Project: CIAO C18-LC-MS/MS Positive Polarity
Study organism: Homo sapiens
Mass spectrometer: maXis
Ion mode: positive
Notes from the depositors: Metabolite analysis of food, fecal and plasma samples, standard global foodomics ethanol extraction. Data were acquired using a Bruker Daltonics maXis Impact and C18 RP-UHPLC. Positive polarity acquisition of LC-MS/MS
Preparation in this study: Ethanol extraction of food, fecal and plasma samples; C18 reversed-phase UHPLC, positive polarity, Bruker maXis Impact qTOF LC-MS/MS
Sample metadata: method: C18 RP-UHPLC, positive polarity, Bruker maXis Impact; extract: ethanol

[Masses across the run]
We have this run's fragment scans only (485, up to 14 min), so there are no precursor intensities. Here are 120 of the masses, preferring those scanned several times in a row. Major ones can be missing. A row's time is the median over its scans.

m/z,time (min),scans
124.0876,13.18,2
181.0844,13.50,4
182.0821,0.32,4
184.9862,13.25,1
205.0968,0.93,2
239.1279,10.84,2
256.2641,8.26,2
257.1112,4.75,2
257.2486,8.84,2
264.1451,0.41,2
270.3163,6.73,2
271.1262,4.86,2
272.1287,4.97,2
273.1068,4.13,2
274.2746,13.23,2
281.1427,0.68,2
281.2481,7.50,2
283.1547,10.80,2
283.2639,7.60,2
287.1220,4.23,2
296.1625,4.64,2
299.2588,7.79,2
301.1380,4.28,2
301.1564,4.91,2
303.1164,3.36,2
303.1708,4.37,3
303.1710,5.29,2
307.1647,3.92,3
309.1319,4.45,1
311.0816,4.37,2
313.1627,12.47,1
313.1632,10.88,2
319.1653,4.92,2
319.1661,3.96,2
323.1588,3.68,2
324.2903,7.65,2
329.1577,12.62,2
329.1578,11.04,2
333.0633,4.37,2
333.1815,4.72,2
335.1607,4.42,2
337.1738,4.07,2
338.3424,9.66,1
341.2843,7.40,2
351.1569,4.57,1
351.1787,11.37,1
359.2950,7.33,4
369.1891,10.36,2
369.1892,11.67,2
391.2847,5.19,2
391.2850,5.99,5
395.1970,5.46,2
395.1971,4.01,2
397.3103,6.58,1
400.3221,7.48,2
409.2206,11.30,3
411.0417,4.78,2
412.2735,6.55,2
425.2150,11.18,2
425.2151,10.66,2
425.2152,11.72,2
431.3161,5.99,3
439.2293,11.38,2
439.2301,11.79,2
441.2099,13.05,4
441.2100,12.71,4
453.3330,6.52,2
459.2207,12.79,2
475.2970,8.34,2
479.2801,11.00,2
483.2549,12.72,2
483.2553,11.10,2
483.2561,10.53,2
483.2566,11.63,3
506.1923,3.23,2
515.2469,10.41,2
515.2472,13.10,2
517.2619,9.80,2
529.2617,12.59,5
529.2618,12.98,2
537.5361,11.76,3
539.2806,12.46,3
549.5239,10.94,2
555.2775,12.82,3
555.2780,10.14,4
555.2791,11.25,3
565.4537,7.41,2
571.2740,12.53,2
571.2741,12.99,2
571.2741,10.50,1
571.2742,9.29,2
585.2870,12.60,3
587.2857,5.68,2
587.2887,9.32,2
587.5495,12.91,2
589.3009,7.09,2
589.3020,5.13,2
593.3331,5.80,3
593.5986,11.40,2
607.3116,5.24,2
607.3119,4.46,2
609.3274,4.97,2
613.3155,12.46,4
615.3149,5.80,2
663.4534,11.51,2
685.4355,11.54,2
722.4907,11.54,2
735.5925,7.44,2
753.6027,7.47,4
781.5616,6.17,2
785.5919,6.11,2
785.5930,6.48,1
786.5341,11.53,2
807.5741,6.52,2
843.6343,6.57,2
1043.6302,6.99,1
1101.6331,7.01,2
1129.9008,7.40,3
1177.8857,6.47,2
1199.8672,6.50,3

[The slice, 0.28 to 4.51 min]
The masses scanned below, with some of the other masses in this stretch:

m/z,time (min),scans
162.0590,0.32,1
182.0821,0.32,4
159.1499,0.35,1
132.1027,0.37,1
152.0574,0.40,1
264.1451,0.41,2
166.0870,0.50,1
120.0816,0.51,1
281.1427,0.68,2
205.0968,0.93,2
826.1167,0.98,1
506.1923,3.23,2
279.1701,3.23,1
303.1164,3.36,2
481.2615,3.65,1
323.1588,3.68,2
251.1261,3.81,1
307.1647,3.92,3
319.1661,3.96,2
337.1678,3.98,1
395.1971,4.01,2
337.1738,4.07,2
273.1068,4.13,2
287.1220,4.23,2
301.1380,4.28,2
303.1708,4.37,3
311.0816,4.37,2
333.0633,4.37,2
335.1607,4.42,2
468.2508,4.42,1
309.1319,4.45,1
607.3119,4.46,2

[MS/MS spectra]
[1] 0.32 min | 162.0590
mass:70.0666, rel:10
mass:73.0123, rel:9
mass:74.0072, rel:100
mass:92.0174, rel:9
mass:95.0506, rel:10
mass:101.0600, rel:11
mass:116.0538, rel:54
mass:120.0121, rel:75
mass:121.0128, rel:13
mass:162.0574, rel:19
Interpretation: Likely formula C6H11NO2S ([M+H]+, ion C6H12NO2S+). A better scan would help confirm this.
Structure candidates for C6H11NO2S [M+H]+, most likely first:
- S-allyl-L-cysteine, C=CCSCC(N)C(=O)O (34%)
- none of these (66%)
Fragment ions:
- 162.0574: C6H12NO2S+ (precursor)
- 120.0121: C3H6NO2S+
- 116.0538: C5H10NS+
- 101.0600: C5H9O2+
- 92.0174: C2H6NOS+
- 74.0072: C2H4NS+

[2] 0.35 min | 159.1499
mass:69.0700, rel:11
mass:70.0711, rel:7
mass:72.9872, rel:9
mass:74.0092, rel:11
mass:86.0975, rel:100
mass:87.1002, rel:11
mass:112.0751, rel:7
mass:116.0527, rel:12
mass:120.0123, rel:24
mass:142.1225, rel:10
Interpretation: Likely formula C8H18N2O ([M+H]+, ion C8H19N2O+).
Fragment ions:
- 142.1225: C8H16NO+
- 86.0975: C5H12N+
- 69.0700: C5H9+

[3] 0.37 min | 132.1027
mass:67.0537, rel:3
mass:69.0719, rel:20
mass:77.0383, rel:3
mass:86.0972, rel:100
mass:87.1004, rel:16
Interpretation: Likely Isoleucine, CCC(C)C(N)C(=O)O or a close isomer (C6H13NO2, [M+H]+). Likely class: Carboxylic acids and derivatives.
Fragment ions:
- 86.0972: C5H12N+

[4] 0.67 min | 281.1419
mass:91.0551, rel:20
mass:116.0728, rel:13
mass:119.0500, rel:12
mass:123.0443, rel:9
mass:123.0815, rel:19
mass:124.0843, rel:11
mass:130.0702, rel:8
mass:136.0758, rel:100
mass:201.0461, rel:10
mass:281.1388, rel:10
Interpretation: Small ions: 91.0551 C7H7+. Candidate ion formulas, none certain: C15H22ClN2O+ 0.10. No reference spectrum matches.

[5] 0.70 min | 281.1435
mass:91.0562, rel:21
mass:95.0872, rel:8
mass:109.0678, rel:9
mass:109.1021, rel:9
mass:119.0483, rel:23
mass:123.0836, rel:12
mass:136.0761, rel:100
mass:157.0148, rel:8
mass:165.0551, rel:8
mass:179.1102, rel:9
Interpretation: Small ions: 109.1021 C8H13+. No formula scored well. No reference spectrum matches.

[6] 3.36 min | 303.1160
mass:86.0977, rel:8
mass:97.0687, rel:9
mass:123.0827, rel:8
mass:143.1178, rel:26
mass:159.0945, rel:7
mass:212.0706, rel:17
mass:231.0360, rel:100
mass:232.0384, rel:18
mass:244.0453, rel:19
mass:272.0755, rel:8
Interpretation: Candidate ion formulas, none certain: C16H19N2O2S+ 0.53. If right, neutral C16H18N2O2S, [M+H]+. Under C16H19N2O2S+: peaks explained: 272.0755 C15H14NO2S+, 244.0453 C13H10NO2S+, 212.0706 C13H10NO2+, 86.0977 C5H12N+. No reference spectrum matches.

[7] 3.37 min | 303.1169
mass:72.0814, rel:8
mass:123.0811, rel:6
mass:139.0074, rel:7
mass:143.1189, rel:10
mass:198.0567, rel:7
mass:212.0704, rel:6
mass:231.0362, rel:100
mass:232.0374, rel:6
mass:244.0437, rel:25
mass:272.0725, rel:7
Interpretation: Neutral losses: C3H9N to 244.0437. Candidate ion formulas, none certain: C16H19N2O2S+ 0.67. If right, neutral C16H18N2O2S, [M+H]+. Under C16H19N2O2S+: fragments: 244.0437 C13H10NO2S+, 212.0704 C13H10NO2+, 198.0567 C12H8NO2+, 72.0814 C4H10N+. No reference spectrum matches.

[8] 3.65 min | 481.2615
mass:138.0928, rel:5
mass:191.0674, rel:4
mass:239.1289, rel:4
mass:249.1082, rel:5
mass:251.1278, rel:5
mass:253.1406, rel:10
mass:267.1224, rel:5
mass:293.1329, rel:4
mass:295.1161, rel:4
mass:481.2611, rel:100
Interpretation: Tentative composition C20H42NaO11+. Another ion of the same compound would help confirm this.

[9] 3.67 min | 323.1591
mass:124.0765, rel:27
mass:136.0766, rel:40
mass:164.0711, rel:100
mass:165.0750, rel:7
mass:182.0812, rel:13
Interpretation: Tentative composition C16H23N2O5+.
Fragment ions:
- 182.0812: C9H12NO3+
- 164.0711: C9H10NO2+
- 136.0766: C8H10NO+
- 124.0765: C7H10NO+

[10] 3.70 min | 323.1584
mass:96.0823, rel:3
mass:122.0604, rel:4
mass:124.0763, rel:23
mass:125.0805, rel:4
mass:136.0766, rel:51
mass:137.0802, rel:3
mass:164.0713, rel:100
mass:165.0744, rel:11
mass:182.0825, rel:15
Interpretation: Tentative composition C16H23N2O5+.
Fragment ions:
- 182.0825: C9H12NO3+
- 164.0713: C9H10NO2+
- 136.0766: C8H10NO+
- 124.0763: C7H10NO+

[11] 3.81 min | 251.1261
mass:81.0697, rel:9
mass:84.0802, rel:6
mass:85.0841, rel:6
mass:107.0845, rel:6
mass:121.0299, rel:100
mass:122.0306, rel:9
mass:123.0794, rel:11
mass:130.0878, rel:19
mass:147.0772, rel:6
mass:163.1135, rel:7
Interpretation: Small ions: 147.0772 C5H11N2O3+, 81.0697 C6H9+. No formula scored well. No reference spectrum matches.

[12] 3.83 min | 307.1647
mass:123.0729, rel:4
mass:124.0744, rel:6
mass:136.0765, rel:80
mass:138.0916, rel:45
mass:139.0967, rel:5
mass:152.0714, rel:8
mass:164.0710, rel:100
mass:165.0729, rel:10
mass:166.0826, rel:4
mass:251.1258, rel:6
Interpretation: Ion formula C16H23N2O4+; adduct and structure open. A better scan would help confirm this.
Fragment ions:
- 164.0710: C9H10NO2+
- 152.0714: C8H10NO2+
- 138.0916: C8H12NO+
- 136.0765: C8H10NO+

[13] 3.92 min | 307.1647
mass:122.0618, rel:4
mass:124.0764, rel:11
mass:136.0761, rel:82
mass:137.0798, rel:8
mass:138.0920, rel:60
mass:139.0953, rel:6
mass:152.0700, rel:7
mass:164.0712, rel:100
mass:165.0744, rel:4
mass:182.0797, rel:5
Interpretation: Tentative composition C16H23N2O4+. A better scan would help confirm this.
Fragment ions:
- 164.0712: C9H10NO2+
- 138.0920: C8H12NO+
- 136.0761: C8H10NO+
- 124.0764: C7H10NO+

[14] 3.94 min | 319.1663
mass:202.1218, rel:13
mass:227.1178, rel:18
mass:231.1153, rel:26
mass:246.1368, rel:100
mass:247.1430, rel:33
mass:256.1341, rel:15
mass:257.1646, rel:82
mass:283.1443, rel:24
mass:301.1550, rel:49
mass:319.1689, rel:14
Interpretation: Likely formula C17H22N2O4 ([M+H]+, ion C17H23N2O4+).
Fragment ions:
- 319.1689: C17H23N2O4+ (precursor)
- 301.1550: C17H21N2O3+
- 283.1443: C17H19N2O2+
- 257.1646: C16H21N2O+
- 256.1341: C16H18NO2+
- 246.1368: C14H18N2O2+•
- 231.1153: C13H15N2O2+
- 227.1178: C14H15N2O+

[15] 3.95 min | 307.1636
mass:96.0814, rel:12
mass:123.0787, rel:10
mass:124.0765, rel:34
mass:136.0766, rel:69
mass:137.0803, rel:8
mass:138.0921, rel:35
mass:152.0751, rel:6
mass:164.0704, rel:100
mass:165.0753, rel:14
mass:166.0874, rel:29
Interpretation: Tentative composition C16H23N2O4+. A better scan would help confirm this.
Fragment ions:
- 166.0874: C9H12NO2+
- 164.0704: C9H10NO2+
- 138.0921: C8H12NO+
- 136.0766: C8H10NO+
- 124.0765: C7H10NO+
- 96.0814: C6H10N+

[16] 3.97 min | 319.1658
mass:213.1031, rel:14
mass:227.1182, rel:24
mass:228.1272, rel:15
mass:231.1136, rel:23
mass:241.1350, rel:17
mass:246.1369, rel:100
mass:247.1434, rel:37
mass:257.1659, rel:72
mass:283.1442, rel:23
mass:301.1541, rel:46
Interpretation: Likely formula C17H22N2O4 ([M+H]+, ion C17H23N2O4+).
Fragment ions:
- 283.1442: C17H19N2O2+
- 257.1659: C16H21N2O+
- 246.1369: C14H18N2O2+•
- 241.1350: C15H17N2O+
- 231.1136: C13H15N2O2+
- 228.1272: C14H16N2O+•
- 227.1182: C14H15N2O+
- 213.1031: C13H13N2O+

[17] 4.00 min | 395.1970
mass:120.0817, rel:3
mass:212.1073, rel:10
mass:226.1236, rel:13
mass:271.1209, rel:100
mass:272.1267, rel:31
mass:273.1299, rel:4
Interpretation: Tentative composition C23H27N2O4+. A better scan would help confirm this.
Fragment ions:
- 271.1209: C16H17NO3+•
- 226.1236: C15H16NO+
- 212.1073: C14H14NO+

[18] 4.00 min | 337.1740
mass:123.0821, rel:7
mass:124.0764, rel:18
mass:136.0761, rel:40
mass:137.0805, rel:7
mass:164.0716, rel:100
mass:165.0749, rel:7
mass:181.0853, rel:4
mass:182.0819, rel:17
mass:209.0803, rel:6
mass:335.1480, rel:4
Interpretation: Tentative composition C17H25N2O5+.
Fragment ions:
- 182.0819: C9H12NO3+
- 164.0716: C9H10NO2+
- 136.0761: C8H10NO+
- 124.0764: C7H10NO+

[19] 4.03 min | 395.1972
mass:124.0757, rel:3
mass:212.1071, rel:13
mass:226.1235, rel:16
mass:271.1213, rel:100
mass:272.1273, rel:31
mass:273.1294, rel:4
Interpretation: Tentative composition C23H27N2O4+. A better scan would help confirm this.
Fragment ions:
- 271.1213: C16H17NO3+•
- 226.1235: C15H16NO+
- 212.1071: C14H14NO+

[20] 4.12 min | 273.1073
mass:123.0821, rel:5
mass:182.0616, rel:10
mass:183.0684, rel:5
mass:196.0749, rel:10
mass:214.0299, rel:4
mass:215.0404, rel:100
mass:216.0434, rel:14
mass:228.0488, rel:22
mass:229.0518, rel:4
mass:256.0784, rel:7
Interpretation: Tentative composition C15H17N2OS+.
Fragment ions:
- 228.0488: C13H10NOS+
- 215.0404: C12H9NOS+•
- 182.0616: C12H8NO+

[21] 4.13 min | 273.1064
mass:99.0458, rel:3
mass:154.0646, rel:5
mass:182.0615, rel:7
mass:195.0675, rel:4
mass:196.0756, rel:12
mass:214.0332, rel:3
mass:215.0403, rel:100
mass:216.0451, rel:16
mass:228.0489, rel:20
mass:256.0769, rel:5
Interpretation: Tentative composition C15H17N2OS+.
Fragment ions:
- 228.0489: C13H10NOS+
- 215.0403: C12H9NOS+•
- 196.0756: C13H10NO+
- 182.0615: C12H8NO+

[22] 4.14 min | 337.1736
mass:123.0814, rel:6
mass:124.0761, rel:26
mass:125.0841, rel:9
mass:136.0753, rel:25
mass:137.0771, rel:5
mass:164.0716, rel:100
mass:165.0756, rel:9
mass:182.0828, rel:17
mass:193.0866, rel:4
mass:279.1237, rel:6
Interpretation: Tentative composition C17H25N2O5+.
Fragment ions:
- 279.1237: C15H19O5+
- 193.0866: C11H13O3+
- 182.0828: C9H12NO3+
- 164.0716: C9H10NO2+
- 124.0761: C7H10NO+

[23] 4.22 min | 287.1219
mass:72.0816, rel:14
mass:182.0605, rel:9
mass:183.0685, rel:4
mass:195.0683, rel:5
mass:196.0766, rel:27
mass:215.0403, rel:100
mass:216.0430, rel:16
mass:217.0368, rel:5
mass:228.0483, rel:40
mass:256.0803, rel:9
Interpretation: [M+H]+ of C16H18N2OS; a weak lead is 10-[3-(methylamino)propyl]phenothiazin-3-ol, CNCCCN1c2ccccc2Sc2cc(O)ccc21 or something close to it.
Structure candidates for C16H18N2OS [M+H]+, most likely first:
- 10-[3-(methylamino)propyl]phenothiazin-3-ol, CNCCCN1c2ccccc2Sc2cc(O)ccc21 (18%)
- none of these (82%)
Fragment ions:
- 256.0803: C15H14NOS+
- 228.0483: C13H10NOS+
- 215.0403: C12H9NOS+•
- 196.0766: C13H10NO+
- 182.0605: C12H8NO+
- 72.0816: C4H10N+

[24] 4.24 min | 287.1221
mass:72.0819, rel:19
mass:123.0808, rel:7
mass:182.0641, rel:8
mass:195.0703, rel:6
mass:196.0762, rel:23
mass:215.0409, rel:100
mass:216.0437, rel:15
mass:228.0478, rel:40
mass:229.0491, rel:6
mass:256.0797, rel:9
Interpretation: [M+H]+ of C16H18N2OS; a weak lead is 10-[3-(methylamino)propyl]phenothiazin-3-ol, CNCCCN1c2ccccc2Sc2cc(O)ccc21 or something close to it.
Structure candidates for C16H18N2OS [M+H]+, most likely first:
- 10-[3-(methylamino)propyl]phenothiazin-3-ol, CNCCCN1c2ccccc2Sc2cc(O)ccc21 (18%)
- none of these (82%)
Fragment ions:
- 256.0797: C15H14NOS+
- 228.0478: C13H10NOS+
- 215.0409: C12H9NOS+•
- 196.0762: C13H10NO+
- 182.0641: C9H12NOS+
- 72.0819: C4H10N+

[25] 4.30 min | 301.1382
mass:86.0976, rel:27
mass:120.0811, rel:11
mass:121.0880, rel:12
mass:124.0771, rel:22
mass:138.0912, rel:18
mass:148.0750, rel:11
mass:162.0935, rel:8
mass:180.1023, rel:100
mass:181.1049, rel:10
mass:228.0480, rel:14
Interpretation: Ion formula C17H21N2OS+; adduct and structure open. A better scan would help confirm this.

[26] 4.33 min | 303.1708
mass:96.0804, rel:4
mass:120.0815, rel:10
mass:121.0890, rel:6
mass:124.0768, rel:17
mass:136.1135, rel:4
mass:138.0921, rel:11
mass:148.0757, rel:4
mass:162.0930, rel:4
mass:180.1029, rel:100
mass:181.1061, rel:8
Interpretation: Tentative composition C17H23N2O3+.
Fragment ions:
- 180.1029: C10H14NO2+
- 162.0930: C10H12NO+
- 148.0757: C9H10NO+
- 138.0921: C8H12NO+
- 124.0768: C7H10NO+
- 120.0815: C8H10N+

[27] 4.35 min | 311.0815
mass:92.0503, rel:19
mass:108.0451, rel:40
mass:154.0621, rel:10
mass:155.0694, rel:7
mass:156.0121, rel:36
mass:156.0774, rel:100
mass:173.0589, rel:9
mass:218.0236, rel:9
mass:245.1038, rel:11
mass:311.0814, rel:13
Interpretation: [M+H]+ of C12H14N4O4S, probably Sulfadimethoxine, COc1cc(NS(=O)(=O)c2ccc(N)cc2)nc(OC)n1.
Structure candidates for C12H14N4O4S [M+H]+, most likely first:
- Sulfadimethoxine, COc1cc(NS(=O)(=O)c2ccc(N)cc2)nc(OC)n1 (79%)
- sulphamoprine, COc1cc(OC)nc(NS(=O)(=O)c2ccc(N)cc2)n1 (9%)
- Sulfadoxine, COc1ncnc(NS(=O)(=O)c2ccc(N)cc2)c1OC (5%)
- none of these (7%)
Fragment ions:
- 311.0814: C12H15N4O4S+ (precursor)
- 245.1038: C12H13N4O2+
- 218.0236: C6H8N3O4S+ from *S(=O)(=O)Nc1cc(OC)nc(OC)n1
- 156.0774: C6H10N3O2+ from *Nc1cc(OC)nc(OC)n1
- 156.0121: C6H6NO2S+ from *S(=O)(=O)c1ccc(N)cc1
- 154.0621: C6H8N3O2+ from *Nc1cc(OC)nc(OC)n1
- 108.0451: C6H6NO+
- 92.0503: C6H6N+ from *c1ccc(N)cc1

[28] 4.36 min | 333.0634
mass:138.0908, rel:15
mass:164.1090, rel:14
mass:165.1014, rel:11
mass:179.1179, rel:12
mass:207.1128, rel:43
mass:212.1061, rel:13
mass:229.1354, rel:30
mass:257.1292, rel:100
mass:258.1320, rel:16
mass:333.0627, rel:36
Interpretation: Elutes with scan 27, and together they fit one molecule, C12H14N4O4S, as [M+H]+ there and [M+Na]+ here. That would make the ion C12H14N4NaO4S+.

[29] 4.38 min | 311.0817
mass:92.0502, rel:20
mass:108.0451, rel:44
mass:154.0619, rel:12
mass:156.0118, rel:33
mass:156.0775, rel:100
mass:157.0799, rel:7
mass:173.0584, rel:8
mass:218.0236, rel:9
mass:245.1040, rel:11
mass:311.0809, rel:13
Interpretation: [M+H]+ of C12H14N4O4S, probably Sulfadimethoxine, COc1cc(NS(=O)(=O)c2ccc(N)cc2)nc(OC)n1.
Structure candidates for C12H14N4O4S [M+H]+, most likely first:
- Sulfadimethoxine, COc1cc(NS(=O)(=O)c2ccc(N)cc2)nc(OC)n1 (79%)
- sulphamoprine, COc1cc(OC)nc(NS(=O)(=O)c2ccc(N)cc2)n1 (9%)
- Sulfadoxine, COc1ncnc(NS(=O)(=O)c2ccc(N)cc2)c1OC (5%)
- none of these (7%)
Fragment ions:
- 311.0809: C12H15N4O4S+ (precursor)
- 245.1040: C12H13N4O2+
- 218.0236: C6H8N3O4S+ from *S(=O)(=O)Nc1cc(OC)nc(OC)n1
- 156.0775: C6H10N3O2+ from *Nc1cc(OC)nc(OC)n1
- 156.0118: C6H6NO2S+ from *S(=O)(=O)c1ccc(N)cc1
- 154.0619: C6H8N3O2+ from *Nc1cc(OC)nc(OC)n1
- 108.0451: C6H6NO+
- 92.0502: C6H6N+ from *c1ccc(N)cc1

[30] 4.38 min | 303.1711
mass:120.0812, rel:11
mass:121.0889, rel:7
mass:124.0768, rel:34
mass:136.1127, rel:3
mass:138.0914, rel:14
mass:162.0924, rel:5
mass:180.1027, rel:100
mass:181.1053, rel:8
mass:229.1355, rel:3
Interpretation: Tentative composition C17H23N2O3+.
Fragment ions:
- 180.1027: C10H14NO2+
- 162.0924: C10H12NO+
- 138.0914: C8H12NO+
- 124.0768: C7H10NO+
- 120.0812: C8H10N+

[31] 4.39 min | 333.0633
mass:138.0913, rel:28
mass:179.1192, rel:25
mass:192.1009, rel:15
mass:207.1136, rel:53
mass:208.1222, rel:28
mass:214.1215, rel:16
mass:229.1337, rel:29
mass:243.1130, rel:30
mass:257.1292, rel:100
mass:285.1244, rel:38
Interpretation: Comes out with scan 27, and the two masses fit one molecule, C12H14N4O4S, as [M+H]+ there and [M+Na]+ here. That would make the ion C12H14N4NaO4S+.

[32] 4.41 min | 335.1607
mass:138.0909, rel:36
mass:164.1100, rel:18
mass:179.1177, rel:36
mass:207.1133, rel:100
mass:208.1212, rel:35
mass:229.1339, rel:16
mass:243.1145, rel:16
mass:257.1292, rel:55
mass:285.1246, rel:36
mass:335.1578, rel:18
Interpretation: Likely formula C17H22N2O5 ([M+H]+, ion C17H23N2O5+).
Fragment ions:
- 335.1578: C17H23N2O5+ (precursor)
- 285.1246: C16H17N2O3+
- 257.1292: C15H17N2O2+
- 243.1145: C14H15N2O2+
- 229.1339: C14H17N2O+
- 208.1212: C11H16N2O2+•
- 207.1133: C11H15N2O2+
- 179.1177: C10H15N2O+

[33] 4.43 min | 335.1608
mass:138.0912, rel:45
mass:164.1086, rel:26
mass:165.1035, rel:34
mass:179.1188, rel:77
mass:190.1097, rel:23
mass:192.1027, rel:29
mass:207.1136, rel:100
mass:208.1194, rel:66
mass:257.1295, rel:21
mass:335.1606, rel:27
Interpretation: Likely formula C17H22N2O5 ([M+H]+, ion C17H23N2O5+).
Fragment ions:
- 335.1606: C17H23N2O5+ (precursor)
- 257.1295: C15H17N2O2+
- 208.1194: C8H18NO5+
- 207.1136: C11H15N2O2+
- 192.1027: C11H14NO2+
- 179.1188: C10H15N2O+
- 165.1035: C9H13N2O+
- 164.1086: C10H14NO+
- 138.0912: C8H12NO+

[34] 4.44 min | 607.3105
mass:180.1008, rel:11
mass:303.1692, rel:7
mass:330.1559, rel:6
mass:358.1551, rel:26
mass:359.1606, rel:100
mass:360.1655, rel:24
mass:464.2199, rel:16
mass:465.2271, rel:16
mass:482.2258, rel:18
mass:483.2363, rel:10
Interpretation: Likely formula C33H42N4O7 ([M+H]+, ion C33H43N4O7+).
Fragment ions:
- 465.2271: C28H33O6+
- 464.2199: C26H30N3O5+
- 359.1606: C19H23N2O5+
- 358.1551: C22H20N3O2+
- 330.1559: C15H24NO7+

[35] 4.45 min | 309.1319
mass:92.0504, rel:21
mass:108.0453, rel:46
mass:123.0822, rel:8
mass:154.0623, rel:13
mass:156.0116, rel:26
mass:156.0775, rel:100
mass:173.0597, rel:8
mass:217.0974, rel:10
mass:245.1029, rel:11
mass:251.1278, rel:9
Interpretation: Small ions: 108.0453 C6H6NO+, 92.0504 C6H6N+. No formula scored well. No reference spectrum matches.

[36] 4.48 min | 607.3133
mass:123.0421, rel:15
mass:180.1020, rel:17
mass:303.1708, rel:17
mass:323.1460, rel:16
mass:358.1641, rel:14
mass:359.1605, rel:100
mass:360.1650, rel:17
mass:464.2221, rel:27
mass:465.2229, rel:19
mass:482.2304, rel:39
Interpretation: Likely formula C33H42N4O7 ([M+H]+, ion C33H43N4O7+). A better scan would help confirm this.
Fragment ions:
- 482.2304: C26H32N3O6+
- 359.1605: C19H23N2O5+
- 358.1641: C15H24N3O7+
- 323.1460: C24H19O+
- 303.1708: C17H23N2O3+
- 180.1020: C10H14NO2+

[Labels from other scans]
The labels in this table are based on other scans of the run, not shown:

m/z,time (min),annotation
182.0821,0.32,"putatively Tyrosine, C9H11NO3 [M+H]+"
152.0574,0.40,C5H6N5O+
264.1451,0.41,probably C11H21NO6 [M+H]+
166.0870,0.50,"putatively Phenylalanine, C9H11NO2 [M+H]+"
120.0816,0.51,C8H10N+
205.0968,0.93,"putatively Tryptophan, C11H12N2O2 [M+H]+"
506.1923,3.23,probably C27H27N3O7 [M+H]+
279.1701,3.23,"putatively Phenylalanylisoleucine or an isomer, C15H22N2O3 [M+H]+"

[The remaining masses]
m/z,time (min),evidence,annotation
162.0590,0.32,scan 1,probably C6H11NO2S [M+H]+
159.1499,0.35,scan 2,probably C8H18N2O [M+H]+
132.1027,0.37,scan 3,"likely Isoleucine or an isomer, C6H13NO2 [M+H]+"
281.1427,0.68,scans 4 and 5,not assigned
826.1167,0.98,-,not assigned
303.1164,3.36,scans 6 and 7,not assigned
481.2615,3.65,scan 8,tentatively C20H42NaO11+
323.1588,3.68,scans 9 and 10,tentatively C16H23N2O5+
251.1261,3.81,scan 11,not assigned
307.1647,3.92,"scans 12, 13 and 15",probably C16H23N2O4+
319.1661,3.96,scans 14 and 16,probably C17H22N2O4 [M+H]+
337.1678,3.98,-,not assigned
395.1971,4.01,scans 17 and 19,tentatively C23H27N2O4+
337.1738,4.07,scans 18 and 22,tentatively C17H25N2O5+
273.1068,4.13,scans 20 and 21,tentatively C15H17N2OS+
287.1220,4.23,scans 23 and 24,"tentatively 10-[3-(methylamino)propyl]phenothiazin-3-ol or an isomer, C16H18N2OS [M+H]+"
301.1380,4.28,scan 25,probably C17H21N2OS+
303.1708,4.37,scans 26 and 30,tentatively C17H23N2O3+
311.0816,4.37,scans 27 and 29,"likely Sulfadimethoxine, C12H14N4O4S [M+H]+, often an added standard"
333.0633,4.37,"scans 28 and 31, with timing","probably [M+Na]+ of the molecule that gives 311.0816 (likely Sulfadimethoxine), often an added standard"
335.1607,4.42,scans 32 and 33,probably C17H22N2O5 [M+H]+
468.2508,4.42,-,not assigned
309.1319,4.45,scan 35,not assigned
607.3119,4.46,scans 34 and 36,probably C33H42N4O7 [M+H]+

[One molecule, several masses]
- At 4.37 min, 2 masses probably come from one molecule, likely Sulfadimethoxine (C12H14N4O4S), often an added standard: 311.0816 [M+H]+ and 333.0633 [M+Na]+.